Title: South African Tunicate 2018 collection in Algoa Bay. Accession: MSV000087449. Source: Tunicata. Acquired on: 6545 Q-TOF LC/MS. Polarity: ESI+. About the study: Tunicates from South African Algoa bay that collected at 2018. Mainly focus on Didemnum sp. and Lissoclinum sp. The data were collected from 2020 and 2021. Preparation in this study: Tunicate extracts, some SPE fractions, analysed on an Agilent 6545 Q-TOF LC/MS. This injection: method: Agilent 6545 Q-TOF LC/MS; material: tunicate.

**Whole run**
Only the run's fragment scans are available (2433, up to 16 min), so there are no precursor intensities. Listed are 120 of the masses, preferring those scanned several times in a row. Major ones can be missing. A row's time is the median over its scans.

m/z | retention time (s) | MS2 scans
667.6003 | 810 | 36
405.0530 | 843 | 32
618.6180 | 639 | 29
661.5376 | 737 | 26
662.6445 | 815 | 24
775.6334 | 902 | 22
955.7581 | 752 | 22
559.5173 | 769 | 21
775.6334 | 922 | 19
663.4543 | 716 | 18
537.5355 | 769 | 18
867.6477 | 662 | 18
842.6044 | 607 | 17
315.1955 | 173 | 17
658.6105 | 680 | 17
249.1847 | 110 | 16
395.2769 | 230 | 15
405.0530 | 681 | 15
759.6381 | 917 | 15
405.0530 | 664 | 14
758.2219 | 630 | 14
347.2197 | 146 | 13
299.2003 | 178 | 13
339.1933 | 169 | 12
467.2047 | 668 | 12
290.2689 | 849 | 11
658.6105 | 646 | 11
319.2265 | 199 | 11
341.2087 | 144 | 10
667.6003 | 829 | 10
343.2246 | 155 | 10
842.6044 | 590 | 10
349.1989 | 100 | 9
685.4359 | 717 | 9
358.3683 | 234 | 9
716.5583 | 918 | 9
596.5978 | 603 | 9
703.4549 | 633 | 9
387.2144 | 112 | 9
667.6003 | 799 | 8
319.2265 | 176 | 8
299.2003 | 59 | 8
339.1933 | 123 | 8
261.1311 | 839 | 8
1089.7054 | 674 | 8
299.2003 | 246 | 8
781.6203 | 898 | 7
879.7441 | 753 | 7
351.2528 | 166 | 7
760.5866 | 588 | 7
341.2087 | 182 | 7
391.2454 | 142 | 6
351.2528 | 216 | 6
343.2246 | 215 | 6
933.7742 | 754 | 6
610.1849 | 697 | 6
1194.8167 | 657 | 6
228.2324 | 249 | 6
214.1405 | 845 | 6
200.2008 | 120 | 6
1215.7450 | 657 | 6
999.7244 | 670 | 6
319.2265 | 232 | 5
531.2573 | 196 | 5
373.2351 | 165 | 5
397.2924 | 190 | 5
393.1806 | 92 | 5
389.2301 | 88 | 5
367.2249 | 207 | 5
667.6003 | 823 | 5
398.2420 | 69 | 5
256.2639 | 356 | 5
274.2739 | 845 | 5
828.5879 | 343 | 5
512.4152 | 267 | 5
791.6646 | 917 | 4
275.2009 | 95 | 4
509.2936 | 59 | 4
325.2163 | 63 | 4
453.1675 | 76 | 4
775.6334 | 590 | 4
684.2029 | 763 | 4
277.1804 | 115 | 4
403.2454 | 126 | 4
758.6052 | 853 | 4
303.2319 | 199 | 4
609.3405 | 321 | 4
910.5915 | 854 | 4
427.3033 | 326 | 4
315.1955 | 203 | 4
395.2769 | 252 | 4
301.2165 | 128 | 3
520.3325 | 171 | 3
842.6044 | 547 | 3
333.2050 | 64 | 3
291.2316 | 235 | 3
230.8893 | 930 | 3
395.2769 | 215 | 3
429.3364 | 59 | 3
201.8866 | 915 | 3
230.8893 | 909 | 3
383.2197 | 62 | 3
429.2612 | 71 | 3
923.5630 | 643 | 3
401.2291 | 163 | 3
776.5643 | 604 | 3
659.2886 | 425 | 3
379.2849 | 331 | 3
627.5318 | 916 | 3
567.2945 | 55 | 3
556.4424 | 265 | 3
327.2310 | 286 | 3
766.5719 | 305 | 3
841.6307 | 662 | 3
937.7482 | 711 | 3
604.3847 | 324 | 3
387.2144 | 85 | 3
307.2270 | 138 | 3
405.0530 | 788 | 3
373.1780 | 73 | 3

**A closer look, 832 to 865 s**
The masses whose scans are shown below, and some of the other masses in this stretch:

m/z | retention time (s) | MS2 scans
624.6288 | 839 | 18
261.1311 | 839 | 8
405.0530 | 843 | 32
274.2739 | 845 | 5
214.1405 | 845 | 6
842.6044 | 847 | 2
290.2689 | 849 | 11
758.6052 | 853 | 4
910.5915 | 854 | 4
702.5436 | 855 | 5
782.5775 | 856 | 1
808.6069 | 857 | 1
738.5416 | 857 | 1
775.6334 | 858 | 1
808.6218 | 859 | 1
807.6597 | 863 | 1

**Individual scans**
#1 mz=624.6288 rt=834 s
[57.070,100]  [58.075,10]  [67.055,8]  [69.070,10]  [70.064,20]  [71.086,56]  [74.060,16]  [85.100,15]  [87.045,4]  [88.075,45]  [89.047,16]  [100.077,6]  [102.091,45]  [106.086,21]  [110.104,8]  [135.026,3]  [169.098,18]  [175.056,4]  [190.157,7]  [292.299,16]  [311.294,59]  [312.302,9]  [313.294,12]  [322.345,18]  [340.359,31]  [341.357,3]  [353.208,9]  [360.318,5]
The ion is C40H82NO3+.
Peak formulas, by exact mass: m/z 57.070 C4H9+ | m/z 67.055 C5H7+ | m/z 69.070 C5H9+ | m/z 70.064 C4H8N+ | m/z 71.086 C5H11+ | m/z 74.060 C3H8NO+ | m/z 87.045 C4H7O2+ | m/z 102.091 C5H12NO+ | m/z 106.086 C4H12NO2+ | m/z 292.299 C20H38N+ | m/z 311.294 C20H39O2+ | m/z 322.345 C22H44N+ | m/z 340.359 C22H46NO+
Possible structures for C40H81NO3 [M+H]+ (probability): 2-[2-hydroxyethyl(octadecyl)amino]ethyl octadecanoate, CCCCCCCCCCCCCCCCCCN(CCO)CCOC(=O)CCCCCCCCCCCCCCCCC 48% | something else 52%

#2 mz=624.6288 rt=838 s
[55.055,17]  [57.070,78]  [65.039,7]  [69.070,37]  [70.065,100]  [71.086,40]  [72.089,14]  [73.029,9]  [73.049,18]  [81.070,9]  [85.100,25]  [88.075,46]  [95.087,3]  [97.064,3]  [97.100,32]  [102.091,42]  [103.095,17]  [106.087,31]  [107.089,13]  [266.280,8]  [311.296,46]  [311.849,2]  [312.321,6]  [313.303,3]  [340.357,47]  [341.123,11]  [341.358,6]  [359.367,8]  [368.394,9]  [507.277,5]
The ion is C40H82NO3+. Class: Fatty Acyls.
Peak formulas, by exact mass: m/z 57.070 C4H9+ | m/z 65.039 C5H5+ | m/z 69.070 C5H9+ | m/z 70.065 C4H8N+ | m/z 71.086 C5H11+ | m/z 73.029 C3H5O2+ | m/z 81.070 C6H9+ | m/z 88.075 C4H10NO+ | m/z 97.100 C7H13+ | m/z 102.091 C5H12NO+ | m/z 106.087 C4H12NO2+ | m/z 340.357 C22H46NO+
Possible structures for C40H81NO3 [M+H]+ (probability): 2-[2-hydroxyethyl(octadecyl)amino]ethyl octadecanoate, CCCCCCCCCCCCCCCCCCN(CCO)CCOC(=O)CCCCCCCCCCCCCCCCC 48% | something else 52%

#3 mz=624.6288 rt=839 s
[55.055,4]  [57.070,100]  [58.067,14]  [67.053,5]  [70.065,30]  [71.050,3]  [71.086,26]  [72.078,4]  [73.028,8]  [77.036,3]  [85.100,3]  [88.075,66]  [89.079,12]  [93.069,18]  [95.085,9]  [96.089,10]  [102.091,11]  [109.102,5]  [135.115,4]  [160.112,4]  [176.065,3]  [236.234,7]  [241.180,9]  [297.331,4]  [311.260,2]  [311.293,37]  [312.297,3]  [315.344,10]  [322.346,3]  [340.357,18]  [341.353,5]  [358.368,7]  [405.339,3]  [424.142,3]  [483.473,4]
The ion is C40H82NO3+. Class: Fatty Acyls.
Peak formulas, by exact mass: m/z 57.070 C4H9+ | m/z 70.065 C4H8N+ | m/z 71.086 C5H11+ | m/z 73.028 C3H5O2+ | m/z 88.075 C4H10NO+ | m/z 93.069 C7H9+ | m/z 95.085 C7H11+ | m/z 102.091 C5H12NO+ | m/z 109.102 C8H13+ | m/z 241.180 C14H25O3+ | m/z 311.293 C20H39O2+ | m/z 340.357 C22H46NO+ | m/z 358.368 C22H48NO2+
Possible structures for C40H81NO3 [M+H]+ (probability): 2-[2-hydroxyethyl(octadecyl)amino]ethyl octadecanoate, CCCCCCCCCCCCCCCCCCN(CCO)CCOC(=O)CCCCCCCCCCCCCCCCC 48% | something else 52%

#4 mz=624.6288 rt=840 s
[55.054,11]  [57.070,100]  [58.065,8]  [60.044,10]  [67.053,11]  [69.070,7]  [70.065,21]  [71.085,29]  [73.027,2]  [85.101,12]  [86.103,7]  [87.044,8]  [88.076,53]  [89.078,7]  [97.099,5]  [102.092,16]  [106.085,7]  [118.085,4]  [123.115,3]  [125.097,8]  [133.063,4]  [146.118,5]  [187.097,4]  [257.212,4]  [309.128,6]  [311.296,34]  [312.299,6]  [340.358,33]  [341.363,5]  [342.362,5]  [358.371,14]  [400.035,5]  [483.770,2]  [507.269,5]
The ion is C40H82NO3+. Class: Fatty Acyls.
Peak formulas, by exact mass: m/z 55.054 C4H7+ | m/z 57.070 C4H9+ | m/z 58.065 C3H8N+ | m/z 60.044 C2H6NO+ | m/z 67.053 C5H7+ | m/z 69.070 C5H9+ | m/z 70.065 C4H8N+ | m/z 71.085 C5H11+ | m/z 85.101 C6H13+ | m/z 87.044 C4H7O2+ | m/z 88.076 C4H10NO+ | m/z 102.092 C5H12NO+ | m/z 125.097 C8H13O+ | m/z 146.118 C7H16NO2+ | m/z 257.212 C15H29O3+ | m/z 311.296 C20H39O2+ | m/z 340.358 C22H46NO+
Possible structures for C40H81NO3 [M+H]+ (probability): 2-[2-hydroxyethyl(octadecyl)amino]ethyl octadecanoate, CCCCCCCCCCCCCCCCCCN(CCO)CCOC(=O)CCCCCCCCCCCCCCCCC 48% | something else 52%

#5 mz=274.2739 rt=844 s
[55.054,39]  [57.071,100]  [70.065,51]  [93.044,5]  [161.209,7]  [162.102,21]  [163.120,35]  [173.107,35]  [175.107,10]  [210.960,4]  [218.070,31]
C16H36NO2+; most likely C16H35NO2 as [M+H]+. No structure assigned.
Peak formulas, by exact mass: m/z 55.054 C4H7+ | m/z 57.071 C4H9+ | m/z 70.065 C4H8N+
Possible structures for C16H35NO2 [M+H]+ (probability): Lauryldiethanolamine, CCCCCCCCCCCCN(CCO)CCO 44% | something else 56%

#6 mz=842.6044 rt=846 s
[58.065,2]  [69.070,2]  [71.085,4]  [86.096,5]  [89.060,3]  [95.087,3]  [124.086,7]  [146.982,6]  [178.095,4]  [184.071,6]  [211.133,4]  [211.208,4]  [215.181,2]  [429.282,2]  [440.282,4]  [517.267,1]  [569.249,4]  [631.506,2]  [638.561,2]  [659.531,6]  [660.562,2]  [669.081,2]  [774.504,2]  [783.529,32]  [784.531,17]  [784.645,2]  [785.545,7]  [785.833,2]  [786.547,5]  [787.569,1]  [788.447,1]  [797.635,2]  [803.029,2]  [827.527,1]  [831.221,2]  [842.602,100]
C48H86NNaO7P+; most likely C48H86NO7P as [M+Na]+. No structure assigned. Class: Glycerophospholipids.
Peak formulas, by exact mass: m/z 58.065 C3H8N+ | m/z 69.070 C5H9+ | m/z 71.085 C5H11+ | m/z 86.096 C5H12N+ | m/z 146.982 C2H5NaO4P+ | m/z 211.133 C12H19O3+ | m/z 783.529 C45H77NaO7P+ loss of C3H9N | m/z 785.545 C45H79NaO7P+ loss of C3H7N | m/z 842.602 C48H86NNaO7P+ precursor

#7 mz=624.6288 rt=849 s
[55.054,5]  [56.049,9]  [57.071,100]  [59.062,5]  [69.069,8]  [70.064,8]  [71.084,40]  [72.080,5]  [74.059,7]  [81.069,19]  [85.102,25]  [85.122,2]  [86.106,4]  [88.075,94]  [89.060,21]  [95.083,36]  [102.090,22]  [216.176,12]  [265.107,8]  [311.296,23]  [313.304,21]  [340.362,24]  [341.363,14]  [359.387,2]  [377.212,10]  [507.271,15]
The ion is C40H82NO3+. Class: Fatty Acyls.
Peak formulas, by exact mass: m/z 55.054 C4H7+ | m/z 56.049 C3H6N+ | m/z 57.071 C4H9+ | m/z 69.069 C5H9+ | m/z 70.064 C4H8N+ | m/z 72.080 C4H10N+ | m/z 74.059 C3H8NO+ | m/z 85.102 C6H13+ | m/z 88.075 C4H10NO+ | m/z 311.296 C20H39O2+
Possible structures for C40H81NO3 [M+H]+ (probability): 2-[2-hydroxyethyl(octadecyl)amino]ethyl octadecanoate, CCCCCCCCCCCCCCCCCCN(CCO)CCOC(=O)CCCCCCCCCCCCCCCCC 48% | something else 52%

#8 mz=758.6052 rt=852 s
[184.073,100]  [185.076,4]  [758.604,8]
Tentative composition C43H85NO7P+. Class: Glycerophospholipids.
Peak formulas, by exact mass: m/z 184.073 C5H15NO4P+ | m/z 758.604 C43H85NO7P+ precursor

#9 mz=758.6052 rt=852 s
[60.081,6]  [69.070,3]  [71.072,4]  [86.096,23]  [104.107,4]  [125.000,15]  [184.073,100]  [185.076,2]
The ion is C43H85NO7P+. Class: Glycerophospholipids.
Peak formulas, by exact mass: m/z 60.081 C3H10N+ | m/z 86.096 C5H12N+ | m/z 125.000 C2H6O4P+ | m/z 184.073 C5H15NO4P+

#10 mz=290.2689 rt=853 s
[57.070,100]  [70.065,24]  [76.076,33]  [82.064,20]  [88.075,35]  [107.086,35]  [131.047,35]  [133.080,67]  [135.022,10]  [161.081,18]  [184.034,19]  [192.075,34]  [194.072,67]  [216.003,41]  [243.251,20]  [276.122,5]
Tentative composition C16H36NO3+. Some main peaks are unassigned, so the spectrum may be mixed.

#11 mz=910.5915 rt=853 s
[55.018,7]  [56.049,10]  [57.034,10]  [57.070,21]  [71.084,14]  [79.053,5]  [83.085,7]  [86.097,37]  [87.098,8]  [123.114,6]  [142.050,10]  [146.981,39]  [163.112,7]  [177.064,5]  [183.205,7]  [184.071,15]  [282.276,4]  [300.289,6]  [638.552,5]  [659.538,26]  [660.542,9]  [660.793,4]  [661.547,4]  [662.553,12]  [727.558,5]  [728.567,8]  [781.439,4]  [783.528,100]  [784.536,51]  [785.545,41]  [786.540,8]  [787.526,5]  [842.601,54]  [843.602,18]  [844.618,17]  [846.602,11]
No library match. No confident formula. Low-mass fragments fit 163.112 C11H15O+, 142.050 C6H8NO3+, 86.097 C5H12N+, 83.085 C6H11+, 57.070 C4H9+, 57.034 C3H5O+, 56.049 C3H6N+, 55.018 C3H3O+.

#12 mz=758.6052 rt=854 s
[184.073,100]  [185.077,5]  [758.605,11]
Tentative composition C43H85NO7P+.
Peak formulas, by exact mass: m/z 184.073 C5H15NO4P+ | m/z 758.605 C43H85NO7P+ precursor

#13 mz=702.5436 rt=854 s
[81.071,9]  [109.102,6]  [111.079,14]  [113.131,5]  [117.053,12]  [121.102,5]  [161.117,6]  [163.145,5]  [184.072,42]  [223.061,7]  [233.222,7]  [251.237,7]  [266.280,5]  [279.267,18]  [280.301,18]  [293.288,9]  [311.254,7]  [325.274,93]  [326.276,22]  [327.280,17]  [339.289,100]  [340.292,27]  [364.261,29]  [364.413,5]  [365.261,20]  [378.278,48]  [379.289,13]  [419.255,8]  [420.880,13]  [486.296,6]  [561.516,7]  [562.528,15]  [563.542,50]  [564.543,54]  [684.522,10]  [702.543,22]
The ion is C39H77NO7P+. Class: Glycerophospholipids.
Peak formulas, by exact mass: m/z 81.071 C6H9+ | m/z 109.102 C8H13+ | m/z 161.117 C8H17O3+ | m/z 184.072 C5H15NO4P+ | m/z 251.237 C17H31O+ | m/z 279.267 C19H35O+ | m/z 280.301 C19H38N+ | m/z 325.274 C20H37O3+ | m/z 339.289 C21H39O3+ | m/z 364.261 C18H39NO4P+ | m/z 379.289 C26H37NO+• | m/z 419.255 C21H40O6P+ | m/z 563.542 C37H71O3+ | m/z 702.543 C39H77NO7P+ precursor

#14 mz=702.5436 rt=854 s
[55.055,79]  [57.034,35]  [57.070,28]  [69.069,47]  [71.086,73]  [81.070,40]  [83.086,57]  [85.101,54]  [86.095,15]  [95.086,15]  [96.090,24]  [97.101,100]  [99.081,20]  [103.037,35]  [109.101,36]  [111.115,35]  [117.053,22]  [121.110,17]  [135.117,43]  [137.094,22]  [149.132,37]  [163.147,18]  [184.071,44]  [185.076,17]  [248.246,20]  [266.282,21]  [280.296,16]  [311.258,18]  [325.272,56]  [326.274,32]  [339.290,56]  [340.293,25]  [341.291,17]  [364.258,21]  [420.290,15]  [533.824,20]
The ion is C39H77NO7P+. Class: Glycerophospholipids.
Peak formulas, by exact mass: m/z 55.055 C4H7+ | m/z 57.034 C3H5O+ | m/z 57.070 C4H9+ | m/z 69.069 C5H9+ | m/z 71.086 C5H11+ | m/z 81.070 C6H9+ | m/z 83.086 C6H11+ | m/z 85.101 C6H13+ | m/z 95.086 C7H11+ | m/z 97.101 C7H13+ | m/z 109.101 C8H13+ | m/z 135.117 C10H15+ | m/z 149.132 C11H17+ | m/z 163.147 C12H19+ | m/z 311.258 C19H35O3+ | m/z 325.272 C20H37O3+ | m/z 339.290 C21H39O3+

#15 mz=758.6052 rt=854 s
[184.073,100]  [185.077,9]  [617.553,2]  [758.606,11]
C43H85NO7P+; most likely C43H84NO7P as [M+H]+. No structure assigned. Class: Glycerophospholipids.
Peak formulas, by exact mass: m/z 184.073 C5H15NO4P+ | m/z 758.606 C43H85NO7P+ precursor

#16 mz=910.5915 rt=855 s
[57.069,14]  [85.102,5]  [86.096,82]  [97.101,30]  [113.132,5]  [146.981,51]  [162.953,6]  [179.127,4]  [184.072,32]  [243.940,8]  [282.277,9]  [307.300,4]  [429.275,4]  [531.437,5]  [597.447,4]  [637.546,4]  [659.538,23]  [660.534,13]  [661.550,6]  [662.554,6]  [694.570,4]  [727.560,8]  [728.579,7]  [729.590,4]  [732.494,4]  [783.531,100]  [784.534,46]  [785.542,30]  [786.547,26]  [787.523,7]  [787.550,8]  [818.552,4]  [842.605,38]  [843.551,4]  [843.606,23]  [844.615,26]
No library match. No confident formula. Low-mass fragments fit 113.132 C8H17+, 97.101 C7H13+, 86.096 C5H12N+, 85.102 C6H13+, 57.069 C4H9+.

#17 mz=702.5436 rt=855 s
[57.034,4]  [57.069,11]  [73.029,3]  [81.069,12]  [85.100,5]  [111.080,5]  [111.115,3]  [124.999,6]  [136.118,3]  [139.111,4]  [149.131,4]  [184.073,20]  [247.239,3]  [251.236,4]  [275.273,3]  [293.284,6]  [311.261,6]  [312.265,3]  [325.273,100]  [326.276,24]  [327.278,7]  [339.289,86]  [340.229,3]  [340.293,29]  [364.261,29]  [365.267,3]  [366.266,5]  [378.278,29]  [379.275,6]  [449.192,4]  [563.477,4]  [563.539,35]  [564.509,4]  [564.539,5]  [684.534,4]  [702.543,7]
The ion is C39H77NO7P+. Class: Glycerophospholipids.
Peak formulas, by exact mass: m/z 57.034 C3H5O+ | m/z 57.069 C4H9+ | m/z 111.080 C7H11O+ | m/z 124.999 C2H6O4P+ | m/z 184.073 C5H15NO4P+ | m/z 251.236 C17H31O+ | m/z 293.284 C20H37O+ | m/z 325.273 C20H37O3+ | m/z 339.289 C21H39O3+ | m/z 364.261 C18H39NO4P+ | m/z 563.539 C37H71O3+ | m/z 702.543 C39H77NO7P+ precursor

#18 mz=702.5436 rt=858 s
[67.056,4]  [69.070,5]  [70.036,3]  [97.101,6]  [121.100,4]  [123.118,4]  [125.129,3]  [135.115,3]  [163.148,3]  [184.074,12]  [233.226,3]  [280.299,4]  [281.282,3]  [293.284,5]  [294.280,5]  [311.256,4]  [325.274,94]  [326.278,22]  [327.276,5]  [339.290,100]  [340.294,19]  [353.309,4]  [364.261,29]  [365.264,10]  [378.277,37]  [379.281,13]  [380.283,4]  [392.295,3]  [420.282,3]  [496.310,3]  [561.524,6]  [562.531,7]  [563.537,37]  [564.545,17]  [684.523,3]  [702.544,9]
The ion is C39H77NO7P+. Class: Glycerophospholipids.
Peak formulas, by exact mass: m/z 69.070 C5H9+ | m/z 97.101 C7H13+ | m/z 123.118 C9H15+ | m/z 184.074 C5H15NO4P+ | m/z 293.284 C20H37O+ | m/z 294.280 C19H36NO+ | m/z 325.274 C20H37O3+ | m/z 339.290 C21H39O3+ | m/z 364.261 C18H39NO4P+ | m/z 561.524 C37H69O3+ | m/z 562.531 C33H73NO3P+ | m/z 563.537 C37H71O3+ | m/z 702.544 C39H77NO7P+ precursor

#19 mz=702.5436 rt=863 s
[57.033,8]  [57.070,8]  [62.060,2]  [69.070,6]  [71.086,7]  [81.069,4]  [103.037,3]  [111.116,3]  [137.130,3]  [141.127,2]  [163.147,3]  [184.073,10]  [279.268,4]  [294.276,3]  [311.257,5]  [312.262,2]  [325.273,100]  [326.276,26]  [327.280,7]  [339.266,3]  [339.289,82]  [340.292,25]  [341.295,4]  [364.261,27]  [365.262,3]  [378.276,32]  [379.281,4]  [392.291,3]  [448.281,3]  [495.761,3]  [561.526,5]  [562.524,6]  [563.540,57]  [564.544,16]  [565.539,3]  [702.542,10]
The ion is C39H77NO7P+. Class: Glycerophospholipids.
Peak formulas, by exact mass: m/z 57.033 C3H5O+ | m/z 57.070 C4H9+ | m/z 69.070 C5H9+ | m/z 71.086 C5H11+ | m/z 184.073 C5H15NO4P+ | m/z 311.257 C19H35O3+ | m/z 325.273 C20H37O3+ | m/z 339.289 C21H39O3+ | m/z 364.261 C18H39NO4P+ | m/z 378.276 C19H41NO4P+ | m/z 561.526 C37H69O3+ | m/z 563.540 C37H71O3+ | m/z 702.542 C39H77NO7P+ precursor

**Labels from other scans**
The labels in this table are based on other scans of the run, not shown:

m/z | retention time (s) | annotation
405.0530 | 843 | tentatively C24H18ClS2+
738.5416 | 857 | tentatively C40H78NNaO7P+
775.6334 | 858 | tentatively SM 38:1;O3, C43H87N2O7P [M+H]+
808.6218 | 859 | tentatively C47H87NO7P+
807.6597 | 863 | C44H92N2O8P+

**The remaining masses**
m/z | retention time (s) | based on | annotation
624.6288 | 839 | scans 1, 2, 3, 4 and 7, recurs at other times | C40H82NO3+ (perhaps background, or a peak's tail)
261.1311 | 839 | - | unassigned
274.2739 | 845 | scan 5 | probably C16H35NO2 [M+H]+
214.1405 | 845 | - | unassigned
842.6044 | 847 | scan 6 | probably C48H86NO7P [M+Na]+
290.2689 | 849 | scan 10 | tentatively C16H36NO3+ (the spectrum may be mixed)
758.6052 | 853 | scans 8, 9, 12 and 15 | probably C43H84NO7P [M+H]+
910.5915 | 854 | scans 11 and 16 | unassigned
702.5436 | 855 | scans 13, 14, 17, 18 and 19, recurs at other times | C39H77NO7P+ (perhaps background, or a peak's tail)
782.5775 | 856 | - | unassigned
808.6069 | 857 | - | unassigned